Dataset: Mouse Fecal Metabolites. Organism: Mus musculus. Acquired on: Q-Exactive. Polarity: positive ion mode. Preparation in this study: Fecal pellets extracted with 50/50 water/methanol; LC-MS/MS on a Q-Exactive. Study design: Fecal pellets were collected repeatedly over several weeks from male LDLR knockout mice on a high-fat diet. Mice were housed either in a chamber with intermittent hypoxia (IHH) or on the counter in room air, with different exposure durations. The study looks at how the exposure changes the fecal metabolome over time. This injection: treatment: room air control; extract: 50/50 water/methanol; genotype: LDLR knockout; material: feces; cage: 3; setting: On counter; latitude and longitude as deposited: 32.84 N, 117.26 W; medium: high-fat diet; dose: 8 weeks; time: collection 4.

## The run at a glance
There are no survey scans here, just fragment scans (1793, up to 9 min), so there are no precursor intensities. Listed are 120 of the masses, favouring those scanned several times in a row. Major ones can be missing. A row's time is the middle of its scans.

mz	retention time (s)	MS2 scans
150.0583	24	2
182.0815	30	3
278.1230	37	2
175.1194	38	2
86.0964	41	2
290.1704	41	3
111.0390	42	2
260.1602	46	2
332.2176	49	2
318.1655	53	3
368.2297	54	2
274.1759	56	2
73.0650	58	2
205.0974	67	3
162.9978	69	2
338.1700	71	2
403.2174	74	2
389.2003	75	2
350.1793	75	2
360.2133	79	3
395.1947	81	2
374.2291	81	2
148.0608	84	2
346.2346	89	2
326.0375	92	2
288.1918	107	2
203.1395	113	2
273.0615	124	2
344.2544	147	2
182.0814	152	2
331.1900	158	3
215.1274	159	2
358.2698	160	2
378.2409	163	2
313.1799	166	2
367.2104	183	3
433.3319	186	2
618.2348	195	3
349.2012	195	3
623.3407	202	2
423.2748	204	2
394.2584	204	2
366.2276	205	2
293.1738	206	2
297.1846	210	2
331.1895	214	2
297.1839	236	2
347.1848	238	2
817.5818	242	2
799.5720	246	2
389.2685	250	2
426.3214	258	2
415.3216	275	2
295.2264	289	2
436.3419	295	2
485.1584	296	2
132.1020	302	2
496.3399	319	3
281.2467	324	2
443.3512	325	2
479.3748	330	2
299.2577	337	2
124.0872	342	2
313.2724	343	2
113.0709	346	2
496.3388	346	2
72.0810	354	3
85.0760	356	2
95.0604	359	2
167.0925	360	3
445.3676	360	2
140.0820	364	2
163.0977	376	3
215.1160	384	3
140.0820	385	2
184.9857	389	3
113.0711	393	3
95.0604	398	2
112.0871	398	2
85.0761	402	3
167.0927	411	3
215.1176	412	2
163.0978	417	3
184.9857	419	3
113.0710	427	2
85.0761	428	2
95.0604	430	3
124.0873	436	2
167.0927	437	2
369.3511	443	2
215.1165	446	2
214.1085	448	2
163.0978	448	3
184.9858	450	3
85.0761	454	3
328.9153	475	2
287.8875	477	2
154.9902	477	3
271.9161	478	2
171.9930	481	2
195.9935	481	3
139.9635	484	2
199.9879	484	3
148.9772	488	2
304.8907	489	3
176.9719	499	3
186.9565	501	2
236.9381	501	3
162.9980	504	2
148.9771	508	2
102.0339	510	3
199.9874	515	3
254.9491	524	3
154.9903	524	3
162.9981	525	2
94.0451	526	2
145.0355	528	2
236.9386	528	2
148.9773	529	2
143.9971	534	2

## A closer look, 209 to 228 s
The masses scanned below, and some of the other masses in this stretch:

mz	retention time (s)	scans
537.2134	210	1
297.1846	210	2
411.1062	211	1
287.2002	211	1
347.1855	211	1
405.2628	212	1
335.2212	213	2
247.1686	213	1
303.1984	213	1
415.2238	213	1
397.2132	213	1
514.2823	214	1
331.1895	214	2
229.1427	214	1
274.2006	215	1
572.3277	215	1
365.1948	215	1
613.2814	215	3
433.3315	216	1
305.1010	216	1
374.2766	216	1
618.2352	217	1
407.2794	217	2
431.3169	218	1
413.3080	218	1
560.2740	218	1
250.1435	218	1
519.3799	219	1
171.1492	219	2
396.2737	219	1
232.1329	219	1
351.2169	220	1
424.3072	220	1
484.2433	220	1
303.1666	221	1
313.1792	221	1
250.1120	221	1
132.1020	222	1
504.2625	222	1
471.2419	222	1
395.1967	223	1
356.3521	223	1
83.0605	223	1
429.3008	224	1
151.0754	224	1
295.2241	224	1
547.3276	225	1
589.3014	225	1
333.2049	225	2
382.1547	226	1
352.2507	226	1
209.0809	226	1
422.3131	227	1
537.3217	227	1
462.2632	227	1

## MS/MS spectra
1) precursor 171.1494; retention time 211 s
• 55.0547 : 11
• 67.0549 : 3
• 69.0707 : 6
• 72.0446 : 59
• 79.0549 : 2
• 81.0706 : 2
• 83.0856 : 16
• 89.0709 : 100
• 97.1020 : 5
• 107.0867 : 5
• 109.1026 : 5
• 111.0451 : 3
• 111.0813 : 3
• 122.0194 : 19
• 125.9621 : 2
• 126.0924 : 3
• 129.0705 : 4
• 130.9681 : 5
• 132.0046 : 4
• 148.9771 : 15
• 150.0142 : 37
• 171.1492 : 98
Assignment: [M+H]+ of C9H18N2O; best candidate, uncertain: 3-Cyclohexyl-1,1-dimethylurea, CN(C)C(=O)NC1CCCCC1.
Fragment ions:
- 55.0547 C4H7+ loss of C5H12N2O
- 69.0707 C5H9+ loss of C4H10N2O
- 72.0446 C3H6NO+ loss of C6H13N
- 83.0856 C6H11+ loss of C3H8N2O
- 89.0709 C3H9N2O+ loss of C6H10
- 97.1020 C7H13+ loss of C2H6N2O
- 171.1492 C9H19N2O+ precursor
Possible structures for C9H18N2O [M+H]+ (probability):
- 3-Cyclohexyl-1,1-dimethylurea, CN(C)C(=O)NC1CCCCC1: 0.62
- none of these: 0.38

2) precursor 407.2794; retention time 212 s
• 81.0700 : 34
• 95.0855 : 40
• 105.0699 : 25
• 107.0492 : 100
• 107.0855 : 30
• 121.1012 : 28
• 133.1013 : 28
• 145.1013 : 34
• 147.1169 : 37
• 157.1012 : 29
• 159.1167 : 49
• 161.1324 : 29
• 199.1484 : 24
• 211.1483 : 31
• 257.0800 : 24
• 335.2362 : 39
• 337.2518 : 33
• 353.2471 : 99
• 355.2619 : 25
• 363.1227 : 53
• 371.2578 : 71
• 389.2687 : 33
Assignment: Losses from the precursor: H2O to 389.2687, 2 H2O to 371.2578, 3 H2O to 353.2471. Small ions: 161.1324 C12H17+, 159.1167 C12H15+, 157.1012 C12H13+, 147.1169 C11H15+, 145.1013 C11H13+, 133.1013 C10H13+, 121.1012 C9H13+, 107.0855 C8H11+, 105.0699 C8H9+, 95.0855 C7H11+, 81.0700 C6H9+.

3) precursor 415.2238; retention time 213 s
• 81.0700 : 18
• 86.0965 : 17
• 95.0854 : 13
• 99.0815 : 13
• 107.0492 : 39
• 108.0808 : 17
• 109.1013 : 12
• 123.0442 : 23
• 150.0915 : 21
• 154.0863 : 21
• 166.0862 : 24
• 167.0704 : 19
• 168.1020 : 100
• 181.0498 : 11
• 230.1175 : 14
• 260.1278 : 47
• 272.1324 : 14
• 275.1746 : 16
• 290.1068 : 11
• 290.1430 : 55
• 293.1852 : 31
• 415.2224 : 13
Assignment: C23H31N2O5+; most likely C23H30N2O5 as [M+H]+. No structure assigned.
Fragment ions:
- 81.0700 C6H9+
- 86.0965 C5H12N+
- 95.0854 C7H11+
- 99.0815 C6H11O+
- 107.0492 C7H7O+
- 108.0808 C7H10N+
- 109.1013 C8H13+
- 123.0442 C7H7O2+
- 150.0915 C9H12NO+
- 154.0863 C8H12NO2+
- 166.0862 C9H12NO2+
- 167.0704 C9H11O3+
- 168.1020 C9H14NO2+
- 181.0498 C9H9O4+
- 230.1175 C14H16NO2+ loss of C9H15NO3
- 260.1278 C15H18NO3+ loss of C8H13NO2
- 275.1746 C16H23N2O2+ loss of C7H8O3
- 293.1852 C16H25N2O3+ loss of C7H6O2
- 415.2224 C23H31N2O5+ precursor

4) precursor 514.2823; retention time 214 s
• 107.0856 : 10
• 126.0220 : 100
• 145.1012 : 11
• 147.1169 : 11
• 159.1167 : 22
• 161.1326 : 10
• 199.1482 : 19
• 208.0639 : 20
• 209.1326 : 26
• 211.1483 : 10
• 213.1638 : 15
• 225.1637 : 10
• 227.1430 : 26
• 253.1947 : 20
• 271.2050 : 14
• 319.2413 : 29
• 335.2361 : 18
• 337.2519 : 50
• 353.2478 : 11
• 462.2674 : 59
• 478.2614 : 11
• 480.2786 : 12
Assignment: Tentative composition C26H44NO7S+. Likely class: Steroids and steroid derivatives.
Fragment ions:
- 107.0856 C8H11+
- 126.0220 C2H8NO3S+
- 145.1012 C11H13+
- 147.1169 C11H15+
- 159.1167 C12H15+
- 161.1326 C12H17+
- 199.1482 C15H19+
- 208.0639 C7H14NO4S+
- 209.1326 C16H17+
- 211.1483 C16H19+
- 213.1638 C16H21+
- 225.1637 C17H21+
- 227.1430 C16H19O+
- 253.1947 C19H25+
- 271.2050 C19H27O+
- 319.2413 C24H31+
- 335.2361 C24H31O+
- 337.2519 C24H33O+
- 353.2478 C24H33O2+
- 478.2614 C26H40NO5S+ loss of 2 H2O

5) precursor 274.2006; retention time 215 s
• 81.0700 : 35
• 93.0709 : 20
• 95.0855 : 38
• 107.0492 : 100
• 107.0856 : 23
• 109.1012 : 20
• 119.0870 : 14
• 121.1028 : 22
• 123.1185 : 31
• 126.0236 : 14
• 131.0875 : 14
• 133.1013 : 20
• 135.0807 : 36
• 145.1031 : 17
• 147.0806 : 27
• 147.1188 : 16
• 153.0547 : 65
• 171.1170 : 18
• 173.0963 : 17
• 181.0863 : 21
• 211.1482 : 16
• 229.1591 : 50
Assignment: C14H28NO4+; most likely C14H24O4 as [M+NH4]+. No structure assigned. A better scan would help confirm this.
Fragment ions:
- 81.0700 C6H9+ loss of C8H19NO4
- 93.0709 C7H9+
- 95.0855 C7H11+ loss of C7H17NO4
- 107.0492 C7H7O+
- 107.0856 C8H11+
- 109.1012 C8H13+ loss of C6H15NO4
- 133.1013 C10H13+
- 135.0807 C9H11O+
- 147.0806 C10H11O+
- 171.1170 C13H15+

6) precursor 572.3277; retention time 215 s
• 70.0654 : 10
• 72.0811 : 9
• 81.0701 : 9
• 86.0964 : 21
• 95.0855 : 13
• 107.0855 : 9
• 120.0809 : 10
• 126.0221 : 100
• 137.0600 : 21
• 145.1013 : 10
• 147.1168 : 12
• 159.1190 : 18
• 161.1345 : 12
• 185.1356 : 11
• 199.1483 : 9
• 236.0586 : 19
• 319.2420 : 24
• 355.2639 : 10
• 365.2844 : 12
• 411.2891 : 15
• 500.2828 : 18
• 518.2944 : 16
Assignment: C29H50NO8S+; most likely C29H49NO8S as [M+H]+. No structure assigned. Likely class: Steroids and steroid derivatives.
Fragment ions:
- 70.0654 C4H8N+
- 72.0811 C4H10N+
- 81.0701 C6H9+
- 86.0964 C5H12N+
- 95.0855 C7H11+
- 107.0855 C8H11+
- 120.0809 C8H10N+
- 126.0221 C2H8NO3S+
- 137.0600 C8H9O2+
- 145.1013 C11H13+
- 147.1168 C11H15+
- 185.1356 C11H21S+
- 199.1483 C15H19+
- 236.0586 C8H14NO5S+
- 355.2639 C24H35O2+
- 365.2844 C26H37O+
- 411.2891 C27H39O3+
- 500.2828 C29H42NO4S+
- 518.2944 C29H44NO5S+ loss of 3 H2O

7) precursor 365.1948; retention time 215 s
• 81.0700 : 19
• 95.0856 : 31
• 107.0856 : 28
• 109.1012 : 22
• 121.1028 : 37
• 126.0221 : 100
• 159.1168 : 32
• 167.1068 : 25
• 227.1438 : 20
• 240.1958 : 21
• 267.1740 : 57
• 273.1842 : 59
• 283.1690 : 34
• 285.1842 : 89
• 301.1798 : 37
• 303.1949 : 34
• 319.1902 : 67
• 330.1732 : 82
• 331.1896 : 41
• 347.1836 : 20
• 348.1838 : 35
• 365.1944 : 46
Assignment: Tentative composition C20H29O6+.
Fragment ions:
- 81.0700 C6H9+
- 95.0856 C7H11+
- 107.0856 C8H11+
- 109.1012 C8H13+
- 159.1168 C12H15+
- 167.1068 C10H15O2+ loss of C10H14O4
- 227.1438 C16H19O+ loss of C4H10O5
- 267.1740 C19H23O+
- 273.1842 C18H25O2+ loss of C2H4O4
- 283.1690 C19H23O2+
- 285.1842 C19H25O2+ loss of CH4O4
- 301.1798 C19H25O3+ loss of CH2O2 + H2O
- 303.1949 C19H27O3+ loss of CH2O3
- 319.1902 C19H27O4+ loss of CH2O2
- 347.1836 C20H27O5+ loss of H2O
- 365.1944 C20H29O6+ precursor

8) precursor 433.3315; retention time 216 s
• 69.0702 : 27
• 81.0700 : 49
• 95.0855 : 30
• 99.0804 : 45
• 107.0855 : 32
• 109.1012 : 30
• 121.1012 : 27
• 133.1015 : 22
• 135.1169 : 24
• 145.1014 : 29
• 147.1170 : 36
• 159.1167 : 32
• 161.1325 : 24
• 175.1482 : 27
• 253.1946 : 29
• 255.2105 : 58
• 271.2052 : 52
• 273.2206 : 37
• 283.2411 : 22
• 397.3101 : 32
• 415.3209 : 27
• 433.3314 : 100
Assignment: Losses from the precursor: H2O to 415.3209, 2 H2O to 397.3101. Small ions: 161.1325 C12H17+, 159.1167 C12H15+, 147.1170 C11H15+, 145.1014 C11H13+, 135.1169 C10H15+, 133.1015 C10H13+, 121.1012 C9H13+, 109.1012 C8H13+, 107.0855 C8H11+, 95.0855 C7H11+, 81.0700 C6H9+, 69.0702 C5H9+.

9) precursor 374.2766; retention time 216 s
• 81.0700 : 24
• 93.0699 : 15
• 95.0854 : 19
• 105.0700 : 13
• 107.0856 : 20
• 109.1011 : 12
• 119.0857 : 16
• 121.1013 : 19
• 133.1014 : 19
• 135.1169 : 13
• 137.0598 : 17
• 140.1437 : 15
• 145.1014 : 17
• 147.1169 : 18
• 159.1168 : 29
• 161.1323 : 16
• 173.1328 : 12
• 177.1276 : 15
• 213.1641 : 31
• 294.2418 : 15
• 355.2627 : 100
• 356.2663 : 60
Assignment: Ion formula C24H37O3+; adduct and structure open. The selected precursor is its M+1 isotope peak.

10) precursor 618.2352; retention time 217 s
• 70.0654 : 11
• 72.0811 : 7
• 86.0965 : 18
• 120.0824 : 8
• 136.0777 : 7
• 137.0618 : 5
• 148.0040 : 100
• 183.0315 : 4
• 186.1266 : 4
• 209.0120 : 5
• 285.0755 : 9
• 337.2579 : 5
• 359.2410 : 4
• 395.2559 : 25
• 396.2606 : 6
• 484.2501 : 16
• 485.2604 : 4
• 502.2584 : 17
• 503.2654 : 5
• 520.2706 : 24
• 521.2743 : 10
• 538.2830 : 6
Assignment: [M+Na]+ of C26H45NO10S2; a weak lead is 3-Sulfocholyltaurine, CC(CCC(=O)NCCS(=O)(=O)O)C1CCC2C3C(O)CC4CC(OS(=O)(=O)O)CCC4(C)C3CC(O)C12C or something close to it. Likely class: Steroids and steroid derivatives.
Fragment ions:
- 70.0654 C4H8N+
- 72.0811 C4H10N+
- 86.0965 C5H12N+
- 209.0120 C6H9O6S+
- 520.2706 C26H43NNaO6S+ loss of H2O4S
- 538.2830 C26H45NNaO7S+ loss of SO3
Possible structures for C26H45NO10S2 [M+Na]+ (probability):
- 3-Sulfocholyltaurine, CC(CCC(=O)NCCS(=O)(=O)O)C1CCC2C3C(O)CC4CC(OS(=O)(=O)O)CCC4(C)C3CC(O)C12C: 0.13
- CC(CCC(=O)NCCS(=O)(=O)O)C1CCC2C3C(OS(=O)(=O)O)CC4CC(O)CCC4(C)C3CC(O)C12C: 0.09
- CC(CCC(=O)NCCS(=O)(=O)O)C1CCC2C3C(OS(=O)(=O)O)C(O)C4CC(O)CCC4(C)C3CCC12C: 0.07
- none of these: 0.71

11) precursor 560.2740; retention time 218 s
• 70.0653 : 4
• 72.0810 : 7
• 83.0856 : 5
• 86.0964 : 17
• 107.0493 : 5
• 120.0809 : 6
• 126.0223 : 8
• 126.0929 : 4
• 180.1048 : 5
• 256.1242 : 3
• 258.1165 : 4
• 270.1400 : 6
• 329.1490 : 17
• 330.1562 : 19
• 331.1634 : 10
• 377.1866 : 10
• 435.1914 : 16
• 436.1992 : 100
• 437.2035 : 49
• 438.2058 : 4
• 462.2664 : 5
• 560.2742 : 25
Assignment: Small ions: 120.0809 C8H10N+, 86.0964 C5H12N+, 72.0810 C4H10N+. Commonly read as 86.0964 (leucine or isoleucine immonium), though other structures fit.

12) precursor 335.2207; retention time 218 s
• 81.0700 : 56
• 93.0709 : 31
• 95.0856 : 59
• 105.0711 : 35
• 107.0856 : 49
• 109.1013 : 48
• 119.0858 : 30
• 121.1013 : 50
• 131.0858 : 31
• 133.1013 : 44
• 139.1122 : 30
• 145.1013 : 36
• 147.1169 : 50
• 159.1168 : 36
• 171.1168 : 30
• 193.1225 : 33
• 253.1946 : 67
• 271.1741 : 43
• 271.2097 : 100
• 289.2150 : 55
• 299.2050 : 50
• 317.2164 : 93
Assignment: Losses from the precursor: CH2O2 to 289.2150. Small ions: 171.1168 C13H15+, 159.1168 C12H15+, 147.1169 C11H15+, 145.1013 C11H13+, 139.1122 C9H15O+, 133.1013 C10H13+, 131.0858 C10H11+, 121.1013 C9H13+, 119.0858 C9H11+, 109.1013 C8H13+, 107.0856 C8H11+, 95.0856 C7H11+, 93.0709 C7H9+, 81.0700 C6H9+.

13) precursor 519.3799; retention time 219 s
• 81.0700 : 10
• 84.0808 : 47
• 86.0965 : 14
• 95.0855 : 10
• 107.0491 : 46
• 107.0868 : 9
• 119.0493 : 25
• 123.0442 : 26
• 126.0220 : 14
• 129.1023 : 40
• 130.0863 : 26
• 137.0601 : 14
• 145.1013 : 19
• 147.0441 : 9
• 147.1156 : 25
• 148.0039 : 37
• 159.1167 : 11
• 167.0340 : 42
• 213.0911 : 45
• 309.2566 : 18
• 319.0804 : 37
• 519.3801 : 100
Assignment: Tentative composition C30H51N2O5+. Likely class: Steroids and steroid derivatives.
Fragment ions:
- 81.0700 C6H9+
- 84.0808 C5H10N+
- 86.0965 C5H12N+
- 95.0855 C7H11+
- 107.0491 C7H7O+
- 119.0493 C8H7O+
- 123.0442 C7H7O2+
- 129.1023 C6H13N2O+
- 130.0863 C6H12NO2+
- 137.0601 C8H9O2+
- 145.1013 C11H13+
- 147.0441 C9H7O2+
- 159.1167 C12H15+
- 167.0340 C8H7O4+
- 213.0911 C14H13O2+
- 309.2566 C23H33+
- 519.3801 C30H51N2O5+ precursor

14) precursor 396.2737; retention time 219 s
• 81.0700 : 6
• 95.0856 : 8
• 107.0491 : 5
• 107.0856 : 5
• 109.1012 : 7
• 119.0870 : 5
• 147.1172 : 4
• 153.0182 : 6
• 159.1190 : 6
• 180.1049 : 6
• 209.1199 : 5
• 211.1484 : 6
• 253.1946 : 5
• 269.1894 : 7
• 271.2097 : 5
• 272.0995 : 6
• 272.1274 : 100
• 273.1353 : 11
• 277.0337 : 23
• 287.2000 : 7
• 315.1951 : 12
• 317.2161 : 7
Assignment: Tentative composition C22H38NO5+. Much of the strong signal is not assigned to this ion.

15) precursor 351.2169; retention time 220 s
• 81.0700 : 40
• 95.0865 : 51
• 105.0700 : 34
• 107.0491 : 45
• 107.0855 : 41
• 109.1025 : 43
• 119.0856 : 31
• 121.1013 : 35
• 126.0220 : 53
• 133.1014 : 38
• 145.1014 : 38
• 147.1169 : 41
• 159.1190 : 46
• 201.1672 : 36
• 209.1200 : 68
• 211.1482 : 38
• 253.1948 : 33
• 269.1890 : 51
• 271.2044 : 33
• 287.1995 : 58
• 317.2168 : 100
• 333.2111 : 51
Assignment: Ion formula C20H31O5+; adduct and structure open. A better scan would help confirm this.
Fragment ions:
- 81.0700 C6H9+
- 95.0865 C7H11+
- 105.0700 C8H9+
- 107.0491 C7H7O+
- 107.0855 C8H11+
- 119.0856 C9H11+
- 121.1013 C9H13+
- 133.1014 C10H13+
- 145.1014 C11H13+
- 147.1169 C11H15+
- 253.1948 C19H25+
- 269.1890 C19H25O+
- 271.2044 C19H27O+ loss of CH4O4
- 287.1995 C19H27O2+ loss of CH2O2 + H2O

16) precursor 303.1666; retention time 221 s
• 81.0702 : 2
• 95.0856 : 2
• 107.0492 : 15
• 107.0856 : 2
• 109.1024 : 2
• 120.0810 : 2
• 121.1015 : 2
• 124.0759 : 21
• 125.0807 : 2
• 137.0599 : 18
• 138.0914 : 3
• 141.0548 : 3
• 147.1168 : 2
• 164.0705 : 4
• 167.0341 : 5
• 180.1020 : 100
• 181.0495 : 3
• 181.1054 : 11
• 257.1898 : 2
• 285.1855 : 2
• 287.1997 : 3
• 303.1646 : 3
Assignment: Tentative formulas, best first: C12H23N4O5+, score 0.12.

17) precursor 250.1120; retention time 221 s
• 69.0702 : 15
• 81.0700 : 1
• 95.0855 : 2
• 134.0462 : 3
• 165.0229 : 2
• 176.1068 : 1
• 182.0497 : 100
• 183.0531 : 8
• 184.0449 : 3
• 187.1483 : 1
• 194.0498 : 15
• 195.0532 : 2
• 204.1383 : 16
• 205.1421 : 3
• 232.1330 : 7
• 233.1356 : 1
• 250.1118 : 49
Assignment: [M+H]+ of C11H15N5S; best candidate, uncertain: N-(3-methylbut-2-enyl)-2-methylsulfanyl-7H-purin-6-amine, CSc1nc(NCC=C(C)C)c2[nH]cnc2n1.
Fragment ions:
- 69.0702 C5H9+ loss of C6H7N5S
- 182.0497 C6H8N5S+ loss of C5H8
- 194.0498 C7H8N5S+ loss of C4H8
- 204.1383 C11H16N4+•
- 250.1118 C11H16N5S+ precursor
Possible structures for C11H15N5S [M+H]+ (probability):
- N-(3-methylbut-2-enyl)-2-methylsulfanyl-7H-purin-6-amine, CSc1nc(NCC=C(C)C)c2[nH]cnc2n1: 0.69
- none of these: 0.31

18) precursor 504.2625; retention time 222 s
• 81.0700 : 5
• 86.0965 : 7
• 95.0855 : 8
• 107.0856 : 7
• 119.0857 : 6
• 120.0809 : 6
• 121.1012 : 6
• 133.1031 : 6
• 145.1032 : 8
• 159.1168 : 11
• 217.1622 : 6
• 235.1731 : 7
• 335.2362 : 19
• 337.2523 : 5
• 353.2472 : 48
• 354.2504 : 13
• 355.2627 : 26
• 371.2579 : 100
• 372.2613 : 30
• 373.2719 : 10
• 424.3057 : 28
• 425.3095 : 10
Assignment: Ion formula C24H42NO8S+; adduct and structure open. A better scan would help confirm this.

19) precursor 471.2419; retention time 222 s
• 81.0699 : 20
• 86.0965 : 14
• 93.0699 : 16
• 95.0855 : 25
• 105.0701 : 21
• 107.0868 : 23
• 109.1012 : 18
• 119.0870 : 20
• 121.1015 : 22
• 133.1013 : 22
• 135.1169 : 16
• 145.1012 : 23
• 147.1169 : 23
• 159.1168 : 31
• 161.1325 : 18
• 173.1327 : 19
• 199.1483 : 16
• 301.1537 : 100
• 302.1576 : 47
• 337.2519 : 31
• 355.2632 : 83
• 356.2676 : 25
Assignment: Small ions: 173.1327 C13H17+, 161.1325 C12H17+, 159.1168 C12H15+, 147.1169 C11H15+, 145.1012 C11H13+, 135.1169 C10H15+, 133.1013 C10H13+, 121.1015 C9H13+, 109.1012 C8H13+, 105.0701 C8H9+, 95.0855 C7H11+, 93.0699 C7H9+, 86.0965 C5H12N+, 81.0699 C6H9+.

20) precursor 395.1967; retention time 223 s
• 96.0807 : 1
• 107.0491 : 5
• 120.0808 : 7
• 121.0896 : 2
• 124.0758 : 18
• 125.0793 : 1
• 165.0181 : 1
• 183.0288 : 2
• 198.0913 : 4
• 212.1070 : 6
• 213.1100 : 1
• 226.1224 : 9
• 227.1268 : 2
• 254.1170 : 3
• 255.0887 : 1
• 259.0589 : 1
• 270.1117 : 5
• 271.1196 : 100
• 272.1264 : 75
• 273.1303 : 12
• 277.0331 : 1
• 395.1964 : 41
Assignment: Tentative composition C23H27N2O4+. A better scan would help confirm this.
Fragment ions:
- 107.0491 C7H7O+
- 120.0808 C8H10N+
- 124.0758 C7H10NO+
- 198.0913 C13H12NO+ loss of C10H15NO3
- 212.1070 C14H14NO+ loss of C9H13NO3
- 226.1224 C15H16NO+ loss of C8H11NO3
- 270.1117 C16H16NO3+ loss of C7H11NO
- 271.1196 C16H17NO3+•
- 395.1964 C23H27N2O4+ precursor

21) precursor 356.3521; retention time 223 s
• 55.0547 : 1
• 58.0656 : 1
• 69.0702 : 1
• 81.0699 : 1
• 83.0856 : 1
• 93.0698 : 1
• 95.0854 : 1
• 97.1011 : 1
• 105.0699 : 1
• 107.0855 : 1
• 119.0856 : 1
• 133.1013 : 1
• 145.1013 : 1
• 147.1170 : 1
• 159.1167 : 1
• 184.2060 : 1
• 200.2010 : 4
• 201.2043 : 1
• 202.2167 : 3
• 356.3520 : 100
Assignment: Tentative composition C22H46NO2+.
Fragment ions:
- 55.0547 C4H7+
- 58.0656 C3H8N+
- 69.0702 C5H9+
- 81.0699 C6H9+
- 83.0856 C6H11+
- 93.0698 C7H9+
- 95.0854 C7H11+
- 97.1011 C7H13+
- 105.0699 C8H9+
- 107.0855 C8H11+
- 119.0856 C9H11+
- 133.1013 C10H13+
- 147.1170 C11H15+
- 184.2060 C12H26N+ loss of C10H20O2
- 200.2010 C12H26NO+ loss of C10H20O
- 202.2167 C12H28NO+ loss of C10H18O
- 356.3520 C22H46NO2+ precursor

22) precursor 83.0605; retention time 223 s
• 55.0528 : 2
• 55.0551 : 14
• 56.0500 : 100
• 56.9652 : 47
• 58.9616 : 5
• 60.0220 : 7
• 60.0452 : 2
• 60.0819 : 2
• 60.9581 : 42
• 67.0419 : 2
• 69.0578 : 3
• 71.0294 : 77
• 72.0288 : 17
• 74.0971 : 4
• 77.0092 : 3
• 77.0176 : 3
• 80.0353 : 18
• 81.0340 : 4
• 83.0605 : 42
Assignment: Ion formula C4H7N2+; adduct and structure open. A better scan would help confirm this. Much of the strong signal is not assigned to this ion.

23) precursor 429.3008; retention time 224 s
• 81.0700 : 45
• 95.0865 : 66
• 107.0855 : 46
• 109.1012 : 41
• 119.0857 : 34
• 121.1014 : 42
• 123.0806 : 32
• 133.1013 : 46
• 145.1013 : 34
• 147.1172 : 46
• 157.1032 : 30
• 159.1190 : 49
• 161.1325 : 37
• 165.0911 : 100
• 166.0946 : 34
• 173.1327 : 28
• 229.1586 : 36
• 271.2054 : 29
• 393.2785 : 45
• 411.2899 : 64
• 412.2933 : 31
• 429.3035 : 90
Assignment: Losses from the precursor: H2O to 411.2899, 2 H2O to 393.2785. Small ions: 173.1327 C13H17+, 161.1325 C12H17+, 147.1172 C11H15+, 145.1013 C11H13+, 133.1013 C10H13+, 121.1014 C9H13+, 119.0857 C9H11+, 109.1012 C8H13+, 107.0855 C8H11+, 95.0865 C7H11+, 81.0700 C6H9+.

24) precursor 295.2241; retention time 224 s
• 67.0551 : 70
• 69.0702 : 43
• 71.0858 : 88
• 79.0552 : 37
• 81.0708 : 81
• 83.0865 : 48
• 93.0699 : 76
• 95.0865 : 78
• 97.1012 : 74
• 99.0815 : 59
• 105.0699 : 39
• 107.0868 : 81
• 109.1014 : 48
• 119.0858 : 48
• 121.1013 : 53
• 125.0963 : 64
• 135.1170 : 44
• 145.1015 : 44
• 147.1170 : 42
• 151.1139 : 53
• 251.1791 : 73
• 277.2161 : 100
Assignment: C18H31O3+; most likely C18H30O3 as [M+H]+. No structure assigned. Likely class: Fatty Acyls.
Fragment ions:
- 67.0551 C5H7+
- 69.0702 C5H9+
- 71.0858 C5H11+
- 79.0552 C6H7+
- 81.0708 C6H9+
- 83.0865 C6H11+
- 93.0699 C7H9+
- 95.0865 C7H11+
- 97.1012 C7H13+ loss of C11H18O3
- 99.0815 C6H11O+ loss of C12H20O2
- 105.0699 C8H9+ loss of C10H22O3
- 109.1014 C8H13+ loss of C10H18O3
- 119.0858 C9H11+ loss of C9H20O3
- 121.1013 C9H13+ loss of C9H18O3
- 125.0963 C8H13O+ loss of C10H18O2
- 135.1170 C10H15+ loss of C8H16O3
- 145.1015 C11H13+
- 147.1170 C11H15+ loss of C7H16O3
- 277.2161 C18H29O2+ loss of H2O

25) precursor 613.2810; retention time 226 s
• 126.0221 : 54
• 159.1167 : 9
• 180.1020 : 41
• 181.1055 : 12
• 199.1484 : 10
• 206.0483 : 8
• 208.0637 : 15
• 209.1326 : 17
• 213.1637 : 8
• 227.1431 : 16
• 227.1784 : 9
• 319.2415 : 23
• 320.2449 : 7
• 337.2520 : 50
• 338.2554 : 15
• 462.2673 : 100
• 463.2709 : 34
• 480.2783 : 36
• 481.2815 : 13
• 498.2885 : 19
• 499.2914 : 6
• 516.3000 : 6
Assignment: [M+NH4]+ of C26H45NO10S2; a weak lead is 3-Sulfocholyltaurine, CC(CCC(=O)NCCS(=O)(=O)O)C1CCC2C3C(O)CC4CC(OS(=O)(=O)O)CCC4(C)C3CC(O)C12C or something close to it.
Fragment ions:
- 126.0221 C2H8NO3S+
- 159.1167 C12H15+
- 180.1020 C10H14NO2+
- 199.1484 C15H19+
- 206.0483 C7H12NO4S+
- 208.0637 C7H14NO4S+
- 213.1637 C16H21+
- 227.1431 C16H19O+
- 227.1784 C17H23+
- 462.2673 C22H40NO9+ loss of C4H9NOS2
- 516.3000 C26H46NO7S+ loss of H3NO3S
Possible structures for C26H45NO10S2 [M+NH4]+ (probability):
- 3-Sulfocholyltaurine, CC(CCC(=O)NCCS(=O)(=O)O)C1CCC2C3C(O)CC4CC(OS(=O)(=O)O)CCC4(C)C3CC(O)C12C: 0.13
- CC(CCC(=O)NCCS(=O)(=O)O)C1CCC2C3C(OS(=O)(=O)O)CC4CC(O)CCC4(C)C3CC(O)C12C: 0.06
- CC(CCC(=O)NCCS(=O)(=O)O)C1CCC2C3C(OS(=O)(=O)O)C(O)C4CC(O)CCC4(C)C3CCC12C: 0.04
- none of these: 0.77

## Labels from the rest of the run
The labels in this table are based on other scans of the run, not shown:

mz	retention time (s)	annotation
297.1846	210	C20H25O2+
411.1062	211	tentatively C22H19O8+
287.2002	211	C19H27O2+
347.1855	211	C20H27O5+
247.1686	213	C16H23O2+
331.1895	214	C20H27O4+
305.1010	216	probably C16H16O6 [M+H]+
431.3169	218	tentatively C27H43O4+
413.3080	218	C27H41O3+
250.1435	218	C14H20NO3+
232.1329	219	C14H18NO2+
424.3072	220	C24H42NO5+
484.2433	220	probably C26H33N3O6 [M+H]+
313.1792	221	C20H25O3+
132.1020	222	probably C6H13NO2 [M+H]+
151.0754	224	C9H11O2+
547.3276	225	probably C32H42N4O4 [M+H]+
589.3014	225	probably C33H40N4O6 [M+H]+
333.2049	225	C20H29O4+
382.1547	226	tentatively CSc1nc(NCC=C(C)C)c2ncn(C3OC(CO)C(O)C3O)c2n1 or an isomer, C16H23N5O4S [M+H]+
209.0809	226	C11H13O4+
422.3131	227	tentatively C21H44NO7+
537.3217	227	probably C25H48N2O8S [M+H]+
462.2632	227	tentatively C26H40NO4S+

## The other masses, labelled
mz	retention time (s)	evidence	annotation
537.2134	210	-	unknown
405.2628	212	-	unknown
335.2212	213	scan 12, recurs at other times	unknown (perhaps background, or a peak's tail)
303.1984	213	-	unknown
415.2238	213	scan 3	probably C23H30N2O5 [M+H]+
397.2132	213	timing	probably [M+H-H2O]+ of the molecule that gives 415.2238 (C23H30N2O5)
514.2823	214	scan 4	tentatively C26H44NO7S+
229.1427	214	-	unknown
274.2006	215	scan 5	probably C14H24O4 [M+NH4]+
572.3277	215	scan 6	probably C29H49NO8S [M+H]+
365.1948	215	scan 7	tentatively C20H29O6+
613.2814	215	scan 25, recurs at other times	tentatively 3-Sulfocholyltaurine or an isomer, C26H45NO10S2 [M+NH4]+ (perhaps background, or a peak's tail)
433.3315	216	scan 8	unknown
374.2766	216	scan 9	perhaps an isotope peak of C24H37O3+
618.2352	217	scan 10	tentatively 3-Sulfocholyltaurine or an isomer, C26H45NO10S2 [M+Na]+
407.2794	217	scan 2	unknown
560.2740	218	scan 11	unknown
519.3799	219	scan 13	tentatively C30H51N2O5+
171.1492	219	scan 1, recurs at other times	tentatively 3-Cyclohexyl-1,1-dimethylurea, C9H18N2O [M+H]+ (perhaps background, or a peak's tail)
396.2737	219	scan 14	tentatively C22H38NO5+ (the spectrum may be mixed)
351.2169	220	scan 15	probably C20H31O5+
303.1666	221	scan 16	unknown
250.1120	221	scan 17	tentatively N-(3-methylbut-2-enyl)-2-methylsulfanyl-7H-purin-6-amine, C11H15N5S [M+H]+
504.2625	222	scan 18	probably C24H42NO8S+
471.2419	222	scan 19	unknown
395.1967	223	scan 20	tentatively C23H27N2O4+
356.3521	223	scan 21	tentatively C22H46NO2+
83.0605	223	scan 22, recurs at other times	probably C4H7N2+ (the spectrum may be mixed) (perhaps background, or a peak's tail)
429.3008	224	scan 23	unknown
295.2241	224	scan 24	probably C18H30O3 [M+H]+
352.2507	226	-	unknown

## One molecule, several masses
- At 213 s, 2 masses probably come from one molecule, C23H30N2O5: 415.2238 [M+H]+ and 397.2132 [M+H-H2O]+.